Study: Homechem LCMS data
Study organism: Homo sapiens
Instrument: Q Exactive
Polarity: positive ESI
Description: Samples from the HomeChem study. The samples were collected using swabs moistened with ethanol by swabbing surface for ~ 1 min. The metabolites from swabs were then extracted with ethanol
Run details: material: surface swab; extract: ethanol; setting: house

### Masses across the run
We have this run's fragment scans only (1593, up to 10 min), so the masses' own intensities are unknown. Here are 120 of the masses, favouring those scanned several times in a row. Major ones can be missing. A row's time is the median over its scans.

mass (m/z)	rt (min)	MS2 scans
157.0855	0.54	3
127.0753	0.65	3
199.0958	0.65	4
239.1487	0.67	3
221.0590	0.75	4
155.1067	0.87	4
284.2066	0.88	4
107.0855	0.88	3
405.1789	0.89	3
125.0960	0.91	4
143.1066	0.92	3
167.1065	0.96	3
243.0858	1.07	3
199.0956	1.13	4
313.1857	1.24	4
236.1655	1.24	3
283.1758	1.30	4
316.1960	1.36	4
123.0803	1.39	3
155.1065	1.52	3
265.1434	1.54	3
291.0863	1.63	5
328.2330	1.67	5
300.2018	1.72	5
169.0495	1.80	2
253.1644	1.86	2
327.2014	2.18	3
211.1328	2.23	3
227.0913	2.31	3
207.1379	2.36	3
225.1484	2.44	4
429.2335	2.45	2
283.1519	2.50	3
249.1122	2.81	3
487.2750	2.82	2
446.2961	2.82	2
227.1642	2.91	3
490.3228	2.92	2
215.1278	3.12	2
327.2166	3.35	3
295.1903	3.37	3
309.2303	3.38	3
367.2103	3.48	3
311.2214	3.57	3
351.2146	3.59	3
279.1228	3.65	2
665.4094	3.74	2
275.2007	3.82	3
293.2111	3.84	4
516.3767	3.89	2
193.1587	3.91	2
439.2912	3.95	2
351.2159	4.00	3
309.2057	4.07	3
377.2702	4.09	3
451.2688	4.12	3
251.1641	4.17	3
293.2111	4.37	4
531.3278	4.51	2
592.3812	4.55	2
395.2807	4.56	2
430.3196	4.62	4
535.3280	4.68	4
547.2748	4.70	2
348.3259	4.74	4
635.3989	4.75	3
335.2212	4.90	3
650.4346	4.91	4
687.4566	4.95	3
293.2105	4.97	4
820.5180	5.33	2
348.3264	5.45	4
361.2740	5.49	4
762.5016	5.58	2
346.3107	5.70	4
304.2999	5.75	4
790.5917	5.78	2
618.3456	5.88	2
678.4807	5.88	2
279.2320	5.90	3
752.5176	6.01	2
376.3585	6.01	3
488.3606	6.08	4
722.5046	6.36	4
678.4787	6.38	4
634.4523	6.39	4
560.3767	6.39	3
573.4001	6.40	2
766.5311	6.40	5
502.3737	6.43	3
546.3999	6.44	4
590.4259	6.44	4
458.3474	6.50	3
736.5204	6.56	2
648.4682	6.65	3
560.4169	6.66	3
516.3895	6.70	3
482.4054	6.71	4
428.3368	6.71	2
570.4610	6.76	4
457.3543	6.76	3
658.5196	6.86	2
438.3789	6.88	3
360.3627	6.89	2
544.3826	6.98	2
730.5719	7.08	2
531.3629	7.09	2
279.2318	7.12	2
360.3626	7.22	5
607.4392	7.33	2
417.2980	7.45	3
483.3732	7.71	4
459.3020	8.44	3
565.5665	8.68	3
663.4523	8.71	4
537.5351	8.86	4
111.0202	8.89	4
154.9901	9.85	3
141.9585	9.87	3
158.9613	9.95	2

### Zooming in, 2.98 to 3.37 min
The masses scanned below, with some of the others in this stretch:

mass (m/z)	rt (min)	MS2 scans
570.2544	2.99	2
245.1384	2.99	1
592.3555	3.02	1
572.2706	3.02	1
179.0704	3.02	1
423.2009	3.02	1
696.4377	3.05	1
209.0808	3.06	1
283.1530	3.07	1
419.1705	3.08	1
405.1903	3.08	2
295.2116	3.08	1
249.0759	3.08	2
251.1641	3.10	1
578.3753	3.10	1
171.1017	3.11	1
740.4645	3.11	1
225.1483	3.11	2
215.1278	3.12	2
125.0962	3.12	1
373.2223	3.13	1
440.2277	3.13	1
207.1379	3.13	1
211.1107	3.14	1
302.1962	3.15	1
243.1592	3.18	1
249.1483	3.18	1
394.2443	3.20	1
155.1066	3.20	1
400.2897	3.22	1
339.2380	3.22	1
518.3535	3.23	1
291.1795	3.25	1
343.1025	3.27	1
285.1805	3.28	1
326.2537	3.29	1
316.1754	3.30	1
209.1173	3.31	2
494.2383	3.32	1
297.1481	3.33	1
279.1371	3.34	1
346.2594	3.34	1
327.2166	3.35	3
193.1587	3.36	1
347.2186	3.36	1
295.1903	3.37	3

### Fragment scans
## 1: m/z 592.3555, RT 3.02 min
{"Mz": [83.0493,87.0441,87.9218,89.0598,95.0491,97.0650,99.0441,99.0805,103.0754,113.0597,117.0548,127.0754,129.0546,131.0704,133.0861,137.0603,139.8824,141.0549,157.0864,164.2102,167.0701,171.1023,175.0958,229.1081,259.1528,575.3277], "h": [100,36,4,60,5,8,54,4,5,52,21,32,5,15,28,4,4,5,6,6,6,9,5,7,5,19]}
Likely formula C25H50O14 ([M+NH4]+, ion C25H54NO14+). This scan alone may not settle the call. Estimated probability 0.72.
Chance of each structure for C25H50O14 [M+NH4]+:
- O=C(O)CCOCCOCCOCCOCCOCCOCCOCCOCCOCCOCCOCCO, p=9%
- O=COCCOCCOCCOCCOCCOCCOCCOCCOCCOCCOCCOCCO (in silico), p=8%
- COC(=O)COCCOCCOCCOCCOCCOCCOCCOCCOCCOCCOCCO, p=6%
- something else, p=77%
Assigned peaks:
- 83.0493 C5H7O+
- 87.0441 C4H7O2+
- 89.0598 C4H9O2+
- 95.0491 C6H7O+
- 97.0650 C6H9O+
- 99.0441 C5H7O2+
- 99.0805 C6H11O+
- 103.0754 C5H11O2+
- 113.0597 C6H9O2+
- 117.0548 C5H9O3+
- 127.0754 C7H11O2+
- 129.0546 C6H9O3+
- 131.0704 C6H11O3+
- 133.0861 C6H13O3+
- 137.0603 C8H9O2+
- 141.0549 C7H9O3+
- 157.0864 C8H13O3+
- 167.0701 C9H11O3+
- 171.1023 C9H15O3+
- 175.0958 C8H15O4+
- 575.3277 C25H51O14+ loss of NH3

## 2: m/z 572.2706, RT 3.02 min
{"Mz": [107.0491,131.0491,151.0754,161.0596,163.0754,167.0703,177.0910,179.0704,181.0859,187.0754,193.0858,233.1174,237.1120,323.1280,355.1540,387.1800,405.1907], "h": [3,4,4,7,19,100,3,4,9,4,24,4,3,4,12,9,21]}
Tentatively Ssioriside, COc1cc(CC(CO)C(COC2OCC(O)C(O)C2O)Cc2cc(OC)c(O)c(OC)c2)cc(OC)c1O or a related isomer (C27H38O12, [M+NH4]+). Estimated probability 0.69. Likely class: Lignan glycosides.
Assigned peaks:
- 131.0491 C9H7O+
- 161.0596 C10H9O2+
- 163.0754 C10H11O2+
- 167.0703 C9H11O3+
- 181.0859 C10H13O3+
- 193.0858 C11H13O3+
- 233.1174 C14H17O3+
- 405.1907 C22H29O7+

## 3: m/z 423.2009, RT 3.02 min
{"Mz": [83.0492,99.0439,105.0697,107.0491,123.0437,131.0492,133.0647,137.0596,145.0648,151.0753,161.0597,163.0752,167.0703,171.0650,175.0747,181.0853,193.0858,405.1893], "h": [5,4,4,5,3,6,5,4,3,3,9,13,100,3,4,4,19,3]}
[M+H]+ of C22H30O8; best candidate, uncertain: 5,5'-Dimethoxysecoisolariciresinol, COc1cc(CC(CO)C(CO)Cc2cc(OC)c(O)c(OC)c2)cc(OC)c1O. Estimated probability 0.55. Likely class: Dibenzylbutane lignans.
Chance of each structure for C22H30O8 [M+H]+:
- 5,5'-Dimethoxysecoisolariciresinol, COc1cc(CC(CO)C(CO)Cc2cc(OC)c(O)c(OC)c2)cc(OC)c1O, p=55%
- COc1cc(CC(O)C(O)CC(O)CCc2cc(OC)c(O)c(OC)c2)ccc1O, p=4%
- something else, p=41%
Assigned peaks:
- 83.0492 C5H7O+
- 107.0491 C7H7O+
- 131.0492 C9H7O+
- 133.0647 C9H9O+
- 137.0596 C8H9O2+
- 161.0597 C10H9O2+
- 163.0752 C10H11O2+
- 167.0703 C9H11O3+
- 181.0853 C10H13O3+
- 193.0858 C11H13O3+

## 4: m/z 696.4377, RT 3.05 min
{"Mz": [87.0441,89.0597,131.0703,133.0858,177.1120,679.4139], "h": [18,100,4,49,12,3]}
Likely HO-PEG15-OH, OCCOCCOCCOCCOCCOCCOCCOCCOCCOCCOCCOCCOCCOCCOCCO (C30H62O16, [M+NH4]+). Estimated probability 0.89. Likely class: Organooxygen compounds.
Chance of each structure for C30H62O16 [M+NH4]+:
- HO-PEG15-OH, OCCOCCOCCOCCOCCOCCOCCOCCOCCOCCOCCOCCOCCOCCOCCO, p=89%
- something else, p=11%
Assigned peaks:
- 87.0441 C4H7O2+
- 89.0597 C4H9O2+ (piece *CCOCCO)
- 131.0703 C6H11O3+
- 133.0858 C6H13O3+ (piece *CCOCCOCCO)
- 177.1120 C8H17O4+ (piece *CCOCCOCCOCCO)

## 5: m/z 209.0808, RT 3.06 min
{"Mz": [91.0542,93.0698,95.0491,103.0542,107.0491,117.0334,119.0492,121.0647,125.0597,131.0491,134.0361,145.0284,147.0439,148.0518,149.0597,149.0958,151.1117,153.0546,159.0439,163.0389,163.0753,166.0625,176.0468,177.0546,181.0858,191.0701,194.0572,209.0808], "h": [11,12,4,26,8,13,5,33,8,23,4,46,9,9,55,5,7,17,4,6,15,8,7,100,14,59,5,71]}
[M+H]+ of C11H12O4; best candidate, uncertain: Sinapaldehyde, COc1cc(C=CC=O)cc(OC)c1O. Estimated probability 0.64.
Chance of each structure for C11H12O4 [M+H]+:
- Sinapaldehyde, COc1cc(C=CC=O)cc(OC)c1O, p=64%
- 6,8-dimethoxy-2H-chromen-7-ol, COc1cc2c(c(OC)c1O)OCC=C2, p=5%
- C=CCC1=CC(=O)C(OC)=C(OC)C1=O (in silico), p=3%
- something else, p=28%
Assigned peaks:
- 91.0542 C7H7+
- 93.0698 C7H9+
- 103.0542 C8H7+
- 107.0491 C7H7O+
- 117.0334 C8H5O+ loss of C3H8O3
- 119.0492 C8H7O+ loss of C3H6O3
- 121.0647 C8H9O+ loss of C3H4O3
- 125.0597 C7H9O2+ loss of C4H4O2
- 131.0491 C9H7O+ loss of C2H6O3
- 145.0284 C9H5O2+
- 147.0439 C9H7O2+ loss of C2H6O2
- 149.0597 C9H9O2+ loss of C2H4O2
- 153.0546 C8H9O3+ loss of C3H4O
- 159.0439 C10H7O2+
- 163.0389 C9H7O3+ loss of C2H6O
- 163.0753 C10H11O2+ loss of CH2O2
- 177.0546 C10H9O3+ loss of CH4O
- 181.0858 C10H13O3+ loss of CO
- 191.0701 C11H11O3+ loss of H2O
- 209.0808 precursor

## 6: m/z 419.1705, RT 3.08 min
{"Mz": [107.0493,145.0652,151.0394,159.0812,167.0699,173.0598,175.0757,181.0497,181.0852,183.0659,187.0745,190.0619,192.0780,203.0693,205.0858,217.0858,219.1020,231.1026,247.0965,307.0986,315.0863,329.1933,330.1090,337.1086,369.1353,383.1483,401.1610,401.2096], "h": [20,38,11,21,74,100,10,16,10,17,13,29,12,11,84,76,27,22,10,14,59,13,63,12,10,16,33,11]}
Likely syringaresinol, COc1cc(C2OCC3C(c4cc(OC)c(O)c(OC)c4)OCC23)cc(OC)c1O or a close isomer (C22H26O8, [M+H]+). Estimated probability 0.90.
Chance of each structure for C22H26O8 [M+H]+:
- syringaresinol, COc1cc(C2OCC3C(c4cc(OC)c(O)c(OC)c4)OCC23)cc(OC)c1O, p=47%
- COc1cc(O)cc(OC)c1C1OCC2C(c3c(OC)cc(O)cc3OC)OCC12, p=4%
- something else, p=49%
Assigned peaks:
- 107.0493 C7H7O+
- 145.0652 C10H9O+
- 151.0394 C8H7O3+
- 159.0812 C11H11O+
- 167.0699 C9H11O3+
- 173.0598 C11H9O2+
- 175.0757 C11H11O2+
- 181.0497 C9H9O4+
- 181.0852 C10H13O3+
- 183.0659 C9H11O4+
- 187.0745 C12H11O2+
- 190.0619 C11H10O3+•
- 192.0780 C11H12O3+•
- 203.0693 C12H11O3+
- 205.0858 C12H13O3+
- 217.0858 C13H13O3+
- 219.1020 C13H15O3+
- 247.0965 C14H15O4+
- 315.0863 C17H15O6+
- 330.1090 C18H18O6+•
- 383.1483 C22H23O6+ loss of 2 H2O

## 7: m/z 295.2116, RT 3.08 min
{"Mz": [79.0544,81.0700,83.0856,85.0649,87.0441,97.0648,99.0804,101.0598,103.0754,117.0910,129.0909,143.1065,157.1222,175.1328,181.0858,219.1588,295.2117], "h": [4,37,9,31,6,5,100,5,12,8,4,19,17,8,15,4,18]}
Likely formula C14H30O6 ([M+H]+, ion C14H31O6+). This scan alone may not settle the call. Estimated probability 0.70.
Assigned peaks:
- 81.0700 C6H9+
- 83.0856 C6H11+
- 85.0649 C5H9O+
- 87.0441 C4H7O2+
- 97.0648 C6H9O+
- 99.0804 C6H11O+
- 101.0598 C5H9O2+
- 103.0754 C5H11O2+
- 117.0910 C6H13O2+
- 129.0909 C7H13O2+
- 143.1065 C8H15O2+
- 157.1222 C9H17O2+
- 175.1328 C9H19O3+
- 295.2117 precursor

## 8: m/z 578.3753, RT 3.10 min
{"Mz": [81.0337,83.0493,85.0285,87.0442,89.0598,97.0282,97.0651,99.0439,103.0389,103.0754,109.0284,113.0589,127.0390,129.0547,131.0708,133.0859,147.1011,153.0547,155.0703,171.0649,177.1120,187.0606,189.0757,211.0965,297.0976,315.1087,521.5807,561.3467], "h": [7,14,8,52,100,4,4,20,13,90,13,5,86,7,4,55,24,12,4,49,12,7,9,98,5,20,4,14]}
Likely formula C25H52O13 ([M+NH4]+, ion C25H56NO13+). Estimated probability 0.94. Likely class: Organooxygen compounds.
Chance of each structure for C25H52O13 [M+NH4]+:
- COCCOCCOCCOCCOCCOCCOCCOCCOCCOCCOCCOCCO, p=44%
- something else, p=56%
Assigned peaks:
- 81.0337 C5H5O+
- 83.0493 C5H7O+
- 85.0285 C4H5O2+
- 87.0442 C4H7O2+
- 89.0598 C4H9O2+
- 97.0282 C5H5O2+
- 99.0439 C5H7O2+
- 103.0389 C4H7O3+
- 103.0754 C5H11O2+
- 109.0284 C6H5O2+
- 113.0589 C6H9O2+
- 127.0390 C6H7O3+
- 129.0547 C6H9O3+
- 131.0708 C6H11O3+
- 133.0859 C6H13O3+
- 147.1011 C7H15O3+
- 153.0547 C8H9O3+
- 155.0703 C8H11O3+
- 171.0649 C8H11O4+
- 177.1120 C8H17O4+
- 187.0606 C8H11O5+
- 189.0757 C8H13O5+
- 211.0965 C11H15O4+
- 297.0976 C14H17O7+
- 561.3467 C25H53O13+ loss of NH3

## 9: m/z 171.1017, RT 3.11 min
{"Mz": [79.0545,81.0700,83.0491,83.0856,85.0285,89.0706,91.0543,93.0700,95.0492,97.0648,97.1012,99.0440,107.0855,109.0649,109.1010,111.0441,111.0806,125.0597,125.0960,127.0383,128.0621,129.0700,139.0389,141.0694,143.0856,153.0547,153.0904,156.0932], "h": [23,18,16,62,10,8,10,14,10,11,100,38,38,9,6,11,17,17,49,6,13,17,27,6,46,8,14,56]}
Likely formula C9H14O3 ([M+H]+, ion C9H15O3+). Estimated probability 0.76.
Assigned peaks:
- 79.0545 C6H7+ loss of C3H8O3
- 81.0700 C6H9+ loss of C3H6O3
- 83.0491 C5H7O+ loss of C4H8O2
- 83.0856 C6H11+ loss of C3H4O3
- 85.0285 C4H5O2+ loss of C5H10O
- 91.0543 C7H7+
- 93.0700 C7H9+ loss of C2H6O3
- 95.0492 C6H7O+ loss of C3H8O2
- 97.0648 C6H9O+ loss of C3H6O2
- 97.1012 C7H13+ loss of C2H2O3
- 99.0440 C5H7O2+ loss of C4H8O
- 107.0855 C8H11+ loss of CH2O2 + H2O
- 109.0649 C7H9O+ loss of C2H6O2
- 109.1010 C8H13+ loss of CH2O3
- 111.0441 C6H7O2+ loss of C3H8O
- 111.0806 C7H11O+ loss of C2H4O2
- 125.0597 C7H9O2+ loss of C2H6O
- 125.0960 C8H13O+ loss of CH2O2
- 127.0383 C6H7O3+ loss of C3H8
- 153.0904 C9H13O2+ loss of H2O

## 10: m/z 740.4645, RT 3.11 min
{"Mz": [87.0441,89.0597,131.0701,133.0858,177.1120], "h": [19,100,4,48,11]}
Likely HO-PEG16-OH, OCCOCCOCCOCCOCCOCCOCCOCCOCCOCCOCCOCCOCCOCCOCCOCCO (C32H66O17, [M+NH4]+). Estimated probability 0.84. Likely class: Organooxygen compounds.
Chance of each structure for C32H66O17 [M+NH4]+:
- HO-PEG16-OH, OCCOCCOCCOCCOCCOCCOCCOCCOCCOCCOCCOCCOCCOCCOCCOCCO, p=84%
- something else, p=16%
Assigned peaks:
- 87.0441 C4H7O2+
- 89.0597 C4H9O2+ (piece *CCOCCO)
- 131.0701 C6H11O3+
- 133.0858 C6H13O3+ (piece *CCOCCOCCO)
- 177.1120 C8H17O4+ (piece *CCOCCOCCOCCO)

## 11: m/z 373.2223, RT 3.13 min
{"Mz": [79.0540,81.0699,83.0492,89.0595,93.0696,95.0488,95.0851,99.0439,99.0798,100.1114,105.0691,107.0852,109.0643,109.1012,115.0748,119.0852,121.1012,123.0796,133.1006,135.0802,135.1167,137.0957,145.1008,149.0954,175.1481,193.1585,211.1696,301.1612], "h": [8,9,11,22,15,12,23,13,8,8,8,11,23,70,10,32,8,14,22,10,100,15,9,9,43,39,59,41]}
Likely formula C19H32O7 ([M+H]+, ion C19H33O7+). Estimated probability 0.93. Likely class: Fatty Acyls.
Chance of each structure for C19H32O7 [M+H]+:
- CC1=CC(=O)CC(C)(C)C1CCC(C)OC1OC(CO)C(O)C(O)C1O, p=12%
- something else, p=88%
Assigned peaks:
- 79.0540 C6H7+
- 81.0699 C6H9+
- 83.0492 C5H7O+
- 89.0595 C4H9O2+
- 93.0696 C7H9+
- 95.0488 C6H7O+
- 95.0851 C7H11+
- 99.0439 C5H7O2+
- 99.0798 C6H11O+
- 105.0691 C8H9+
- 107.0852 C8H11+
- 109.0643 C7H9O+
- 109.1012 C8H13+
- 115.0748 C6H11O2+
- 119.0852 C9H11+
- 121.1012 C9H13+
- 123.0796 C8H11O+
- 133.1006 C10H13+
- 135.0802 C9H11O+
- 135.1167 C10H15+
- 137.0957 C9H13O+
- 145.1008 C11H13+
- 149.0954 C10H13O+
- 175.1481 C13H19+
- 193.1585 C13H21O+
- 211.1696 C13H23O2+

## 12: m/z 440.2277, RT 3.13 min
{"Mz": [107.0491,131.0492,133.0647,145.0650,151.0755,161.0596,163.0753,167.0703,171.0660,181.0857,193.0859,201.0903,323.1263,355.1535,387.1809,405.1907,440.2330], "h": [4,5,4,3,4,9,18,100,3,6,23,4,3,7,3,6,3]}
[M+NH4]+ of C22H30O8; best candidate, uncertain: 5,5'-Dimethoxysecoisolariciresinol, COc1cc(CC(CO)C(CO)Cc2cc(OC)c(O)c(OC)c2)cc(OC)c1O. Estimated probability 0.54.
Chance of each structure for C22H30O8 [M+NH4]+:
- 5,5'-Dimethoxysecoisolariciresinol, COc1cc(CC(CO)C(CO)Cc2cc(OC)c(O)c(OC)c2)cc(OC)c1O, p=54%
- something else, p=46%
Assigned peaks:
- 107.0491 C7H7O+
- 131.0492 C9H7O+
- 133.0647 C9H9O+
- 161.0596 C10H9O2+
- 163.0753 C10H11O2+
- 167.0703 C9H11O3+
- 181.0857 C10H13O3+
- 193.0859 C11H13O3+
- 201.0903 C13H13O2+
- 355.1535 C21H23O5+
- 405.1907 C22H29O7+ loss of H2O + NH3
- 440.2330 precursor

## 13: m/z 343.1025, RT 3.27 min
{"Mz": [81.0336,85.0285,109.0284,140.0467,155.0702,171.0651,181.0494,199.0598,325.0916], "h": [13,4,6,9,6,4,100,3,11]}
Tentatively COc1cc(C(=O)OCC2OC(O)C(O)C(O)C2O)cc(OC)c1O or a related isomer (C15H20O10, [M+H-H2O]+). Estimated probability 0.59. Likely class: Tannins.
Assigned peaks:
- 81.0336 C5H5O+
- 85.0285 C4H5O2+
- 109.0284 C6H5O2+
- 155.0702 C8H11O3+
- 181.0494 C9H9O4+
- 325.0916 C15H17O8+ loss of H2O

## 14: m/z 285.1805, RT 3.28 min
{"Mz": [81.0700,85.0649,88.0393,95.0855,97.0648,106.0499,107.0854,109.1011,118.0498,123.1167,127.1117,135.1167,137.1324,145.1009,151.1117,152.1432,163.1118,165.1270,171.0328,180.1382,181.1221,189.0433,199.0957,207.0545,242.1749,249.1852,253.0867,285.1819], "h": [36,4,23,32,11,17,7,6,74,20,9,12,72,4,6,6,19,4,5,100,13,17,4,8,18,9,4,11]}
Likely formula C14H24N2O4 ([M+H]+, ion C14H25N2O4+). Estimated probability 0.86.
Chance of each structure for C14H24N2O4 [M+H]+:
- CC1(C)CC(N=C=O)CC(C)(CNC(=O)OCCO)C1, p=26%
- something else, p=74%
Assigned peaks:
- 81.0700 C6H9+
- 85.0649 C5H9O+
- 88.0393 C3H6NO2+
- 95.0855 C7H11+
- 97.0648 C6H9O+
- 106.0499 C3H8NO3+
- 107.0854 C8H11+
- 109.1011 C8H13+
- 118.0498 C4H8NO3+
- 123.1167 C9H15+
- 127.1117 C8H15O+
- 135.1167 C10H15+
- 137.1324 C10H17+
- 145.1009 C11H13+
- 151.1117 C10H15O+
- 152.1432 C10H18N+
- 163.1118 C11H15O+
- 165.1270 C11H17O+
- 180.1382 C11H18NO+
- 181.1221 C11H17O2+
- 199.0957 C10H15O4+ loss of C4H10N2
- 242.1749 C13H24NO3+ loss of HNCO
- 285.1819 precursor

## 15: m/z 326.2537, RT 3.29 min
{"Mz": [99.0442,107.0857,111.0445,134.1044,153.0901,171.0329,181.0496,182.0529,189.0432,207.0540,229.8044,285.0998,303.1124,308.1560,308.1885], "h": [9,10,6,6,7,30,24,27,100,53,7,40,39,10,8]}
Ion formula probably C15H36NO6+. Another ion of the same compound would help confirm this. Some main peaks are unassigned, so the spectrum may be mixed.

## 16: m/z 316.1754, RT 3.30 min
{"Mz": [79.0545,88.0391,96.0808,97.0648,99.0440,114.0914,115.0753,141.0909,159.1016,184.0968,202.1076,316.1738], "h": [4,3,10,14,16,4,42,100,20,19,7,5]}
Likely formula C15H22O6 ([M+NH4]+, ion C15H26NO6+). This scan alone may not settle the call. Estimated probability 0.87.
Assigned peaks:
- 97.0648 C6H9O+
- 99.0440 C5H7O2+
- 115.0753 C6H11O2+
- 141.0909 C8H13O2+
- 159.1016 C8H15O3+
- 184.0968 C9H14NO3+
- 202.1076 C9H16NO4+
- 316.1738 precursor

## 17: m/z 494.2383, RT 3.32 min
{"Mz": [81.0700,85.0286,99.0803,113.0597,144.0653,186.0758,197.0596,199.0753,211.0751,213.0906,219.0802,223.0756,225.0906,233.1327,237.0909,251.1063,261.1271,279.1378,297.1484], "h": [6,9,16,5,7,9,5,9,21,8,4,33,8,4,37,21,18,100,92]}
Ion formula C25H36NO9+; adduct and structure open. Estimated probability 1.00.
Assigned peaks:
- 81.0700 C6H9+
- 85.0286 C4H5O2+
- 99.0803 C6H11O+
- 113.0597 C6H9O2+
- 186.0758 C8H12NO4+
- 197.0596 C13H9O2+
- 199.0753 C13H11O2+
- 211.0751 C14H11O2+
- 213.0906 C14H13O2+
- 219.0802 C16H11O+
- 223.0756 C15H11O2+
- 225.0906 C15H13O2+
- 233.1327 C18H17+
- 237.0909 C16H13O2+
- 251.1063 C17H15O2+
- 261.1271 C19H17O+
- 297.1484 C19H21O3+

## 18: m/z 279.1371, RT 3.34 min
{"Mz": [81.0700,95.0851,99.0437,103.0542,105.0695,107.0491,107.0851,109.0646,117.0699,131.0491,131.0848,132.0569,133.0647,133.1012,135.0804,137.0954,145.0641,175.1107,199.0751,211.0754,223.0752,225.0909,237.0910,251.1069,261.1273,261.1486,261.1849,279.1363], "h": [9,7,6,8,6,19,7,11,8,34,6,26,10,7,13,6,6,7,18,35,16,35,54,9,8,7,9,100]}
Likely formula C19H18O2 ([M+H]+, ion C19H19O2+). Estimated probability 0.80.
Chance of each structure:
- Oc1ccc2cc1Oc1ccc(cc1)CCC=CC=CC2 as [M+H]+, p=26%
- Oc1ccc2cc1Oc1ccc(cc1)CCC=CC(O)CC2 as [M+H-H2O]+, p=4%
- something else, p=70%
Assigned peaks:
- 81.0700 C6H9+
- 95.0851 C7H11+
- 99.0437 C5H7O2+
- 103.0542 C8H7+
- 105.0695 C8H9+
- 107.0491 C7H7O+
- 107.0851 C8H11+
- 109.0646 C7H9O+
- 117.0699 C9H9+
- 131.0491 C9H7O+
- 131.0848 C10H11+
- 132.0569 C9H8O+•
- 133.0647 C9H9O+
- 133.1012 C10H13+
- 135.0804 C9H11O+
- 137.0954 C9H13O+
- 145.0641 C10H9O+
- 175.1107 C12H15O+
- 199.0751 C13H11O2+ loss of C6H8
- 211.0754 C14H11O2+ loss of C5H8
- 223.0752 C15H11O2+ loss of C4H8
- 225.0909 C15H13O2+ loss of C4H6
- 237.0910 C16H13O2+ loss of C3H6
- 251.1069 C17H15O2+ loss of C2H4
- 261.1273 C19H17O+ loss of H2O
- 279.1363 precursor

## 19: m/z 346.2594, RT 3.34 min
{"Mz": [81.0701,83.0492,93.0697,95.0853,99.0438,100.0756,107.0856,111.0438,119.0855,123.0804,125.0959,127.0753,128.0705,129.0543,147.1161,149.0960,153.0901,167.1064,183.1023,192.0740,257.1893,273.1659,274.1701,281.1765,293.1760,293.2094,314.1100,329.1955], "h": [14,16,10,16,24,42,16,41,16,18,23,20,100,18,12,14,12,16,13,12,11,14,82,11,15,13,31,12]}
Ion formula probably C18H36NO5+. This scan alone may not settle the call. Estimated probability 0.86.
Assigned peaks:
- 81.0701 C6H9+
- 83.0492 C5H7O+
- 93.0697 C7H9+
- 95.0853 C7H11+
- 99.0438 C5H7O2+
- 107.0856 C8H11+
- 111.0438 C6H7O2+
- 119.0855 C9H11+
- 123.0804 C8H11O+
- 125.0959 C8H13O+
- 127.0753 C7H11O2+
- 129.0543 C6H9O3+
- 147.1161 C11H15+
- 149.0960 C10H13O+
- 153.0901 C9H13O2+
- 167.1064 C10H15O2+
- 183.1023 C10H15O3+
- 257.1893 C18H25O+

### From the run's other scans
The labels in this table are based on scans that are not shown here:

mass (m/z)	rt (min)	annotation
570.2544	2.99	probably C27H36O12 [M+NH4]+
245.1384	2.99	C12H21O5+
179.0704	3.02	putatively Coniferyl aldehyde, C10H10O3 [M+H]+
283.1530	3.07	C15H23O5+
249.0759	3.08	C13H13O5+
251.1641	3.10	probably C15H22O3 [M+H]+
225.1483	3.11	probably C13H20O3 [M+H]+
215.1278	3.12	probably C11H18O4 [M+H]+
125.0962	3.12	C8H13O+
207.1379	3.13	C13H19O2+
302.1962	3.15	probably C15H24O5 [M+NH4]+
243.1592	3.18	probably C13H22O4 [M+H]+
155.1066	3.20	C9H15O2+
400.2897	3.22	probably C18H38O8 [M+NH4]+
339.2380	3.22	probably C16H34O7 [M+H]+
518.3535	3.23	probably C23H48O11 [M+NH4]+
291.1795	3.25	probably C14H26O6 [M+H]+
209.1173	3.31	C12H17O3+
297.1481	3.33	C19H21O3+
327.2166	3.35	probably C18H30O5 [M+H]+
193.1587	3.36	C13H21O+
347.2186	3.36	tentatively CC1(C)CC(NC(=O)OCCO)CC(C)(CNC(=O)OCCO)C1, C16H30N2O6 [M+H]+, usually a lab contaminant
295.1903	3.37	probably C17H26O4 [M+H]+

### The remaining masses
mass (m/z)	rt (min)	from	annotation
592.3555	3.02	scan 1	probably C25H50O14 [M+NH4]+
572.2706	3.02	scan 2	tentatively Ssioriside or an isomer, C27H38O12 [M+NH4]+
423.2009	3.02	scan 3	tentatively 5,5'-Dimethoxysecoisolariciresinol, C22H30O8 [M+H]+
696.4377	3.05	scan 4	likely HO-PEG15-OH, C30H62O16 [M+NH4]+, usually a lab contaminant
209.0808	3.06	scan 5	tentatively Sinapaldehyde, C11H12O4 [M+H]+
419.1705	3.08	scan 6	likely syringaresinol or an isomer, C22H26O8 [M+H]+
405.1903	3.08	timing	probably [M+H-H2O]+ of the molecule that gives 423.2009 (tentatively 5,5'-Dimethoxysecoisolariciresinol)
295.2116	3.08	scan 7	probably C14H30O6 [M+H]+
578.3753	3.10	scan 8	probably C25H52O13 [M+NH4]+, in a PEG-type series, so probably a contaminant
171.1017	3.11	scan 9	probably C9H14O3 [M+H]+
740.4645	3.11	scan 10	likely HO-PEG16-OH, C32H66O17 [M+NH4]+, usually a lab contaminant
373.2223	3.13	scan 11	probably C19H32O7 [M+H]+
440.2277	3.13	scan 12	tentatively 5,5'-Dimethoxysecoisolariciresinol, C22H30O8 [M+NH4]+
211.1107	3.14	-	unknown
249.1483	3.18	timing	probably [M+H-2H2O]+ of the molecule that gives 302.1962 (C15H24O5)
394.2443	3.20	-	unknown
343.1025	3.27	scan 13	tentatively COc1cc(C(=O)OCC2OC(O)C(O)C(O)C2O)cc(OC)c1O or an isomer, C15H20O10 [M+H-H2O]+
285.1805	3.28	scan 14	probably C14H24N2O4 [M+H]+
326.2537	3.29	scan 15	tentatively C15H36NO6+ (the spectrum may be mixed)
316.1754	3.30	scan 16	probably C15H22O6 [M+NH4]+
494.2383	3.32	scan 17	C25H36NO9+
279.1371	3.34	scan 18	probably C19H18O2 [M+H]+
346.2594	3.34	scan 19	tentatively C18H36NO5+

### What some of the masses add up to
- At 3.02 min, 2 masses probably come from one molecule, tentatively 5,5'-Dimethoxysecoisolariciresinol (C22H30O8): 423.2009 [M+H]+ and 405.1903 [M+H-H2O]+.
- At 3.15 min, 2 masses probably come from one molecule, C15H24O5: 302.1962 [M+NH4]+ and 249.1483 [M+H-2H2O]+.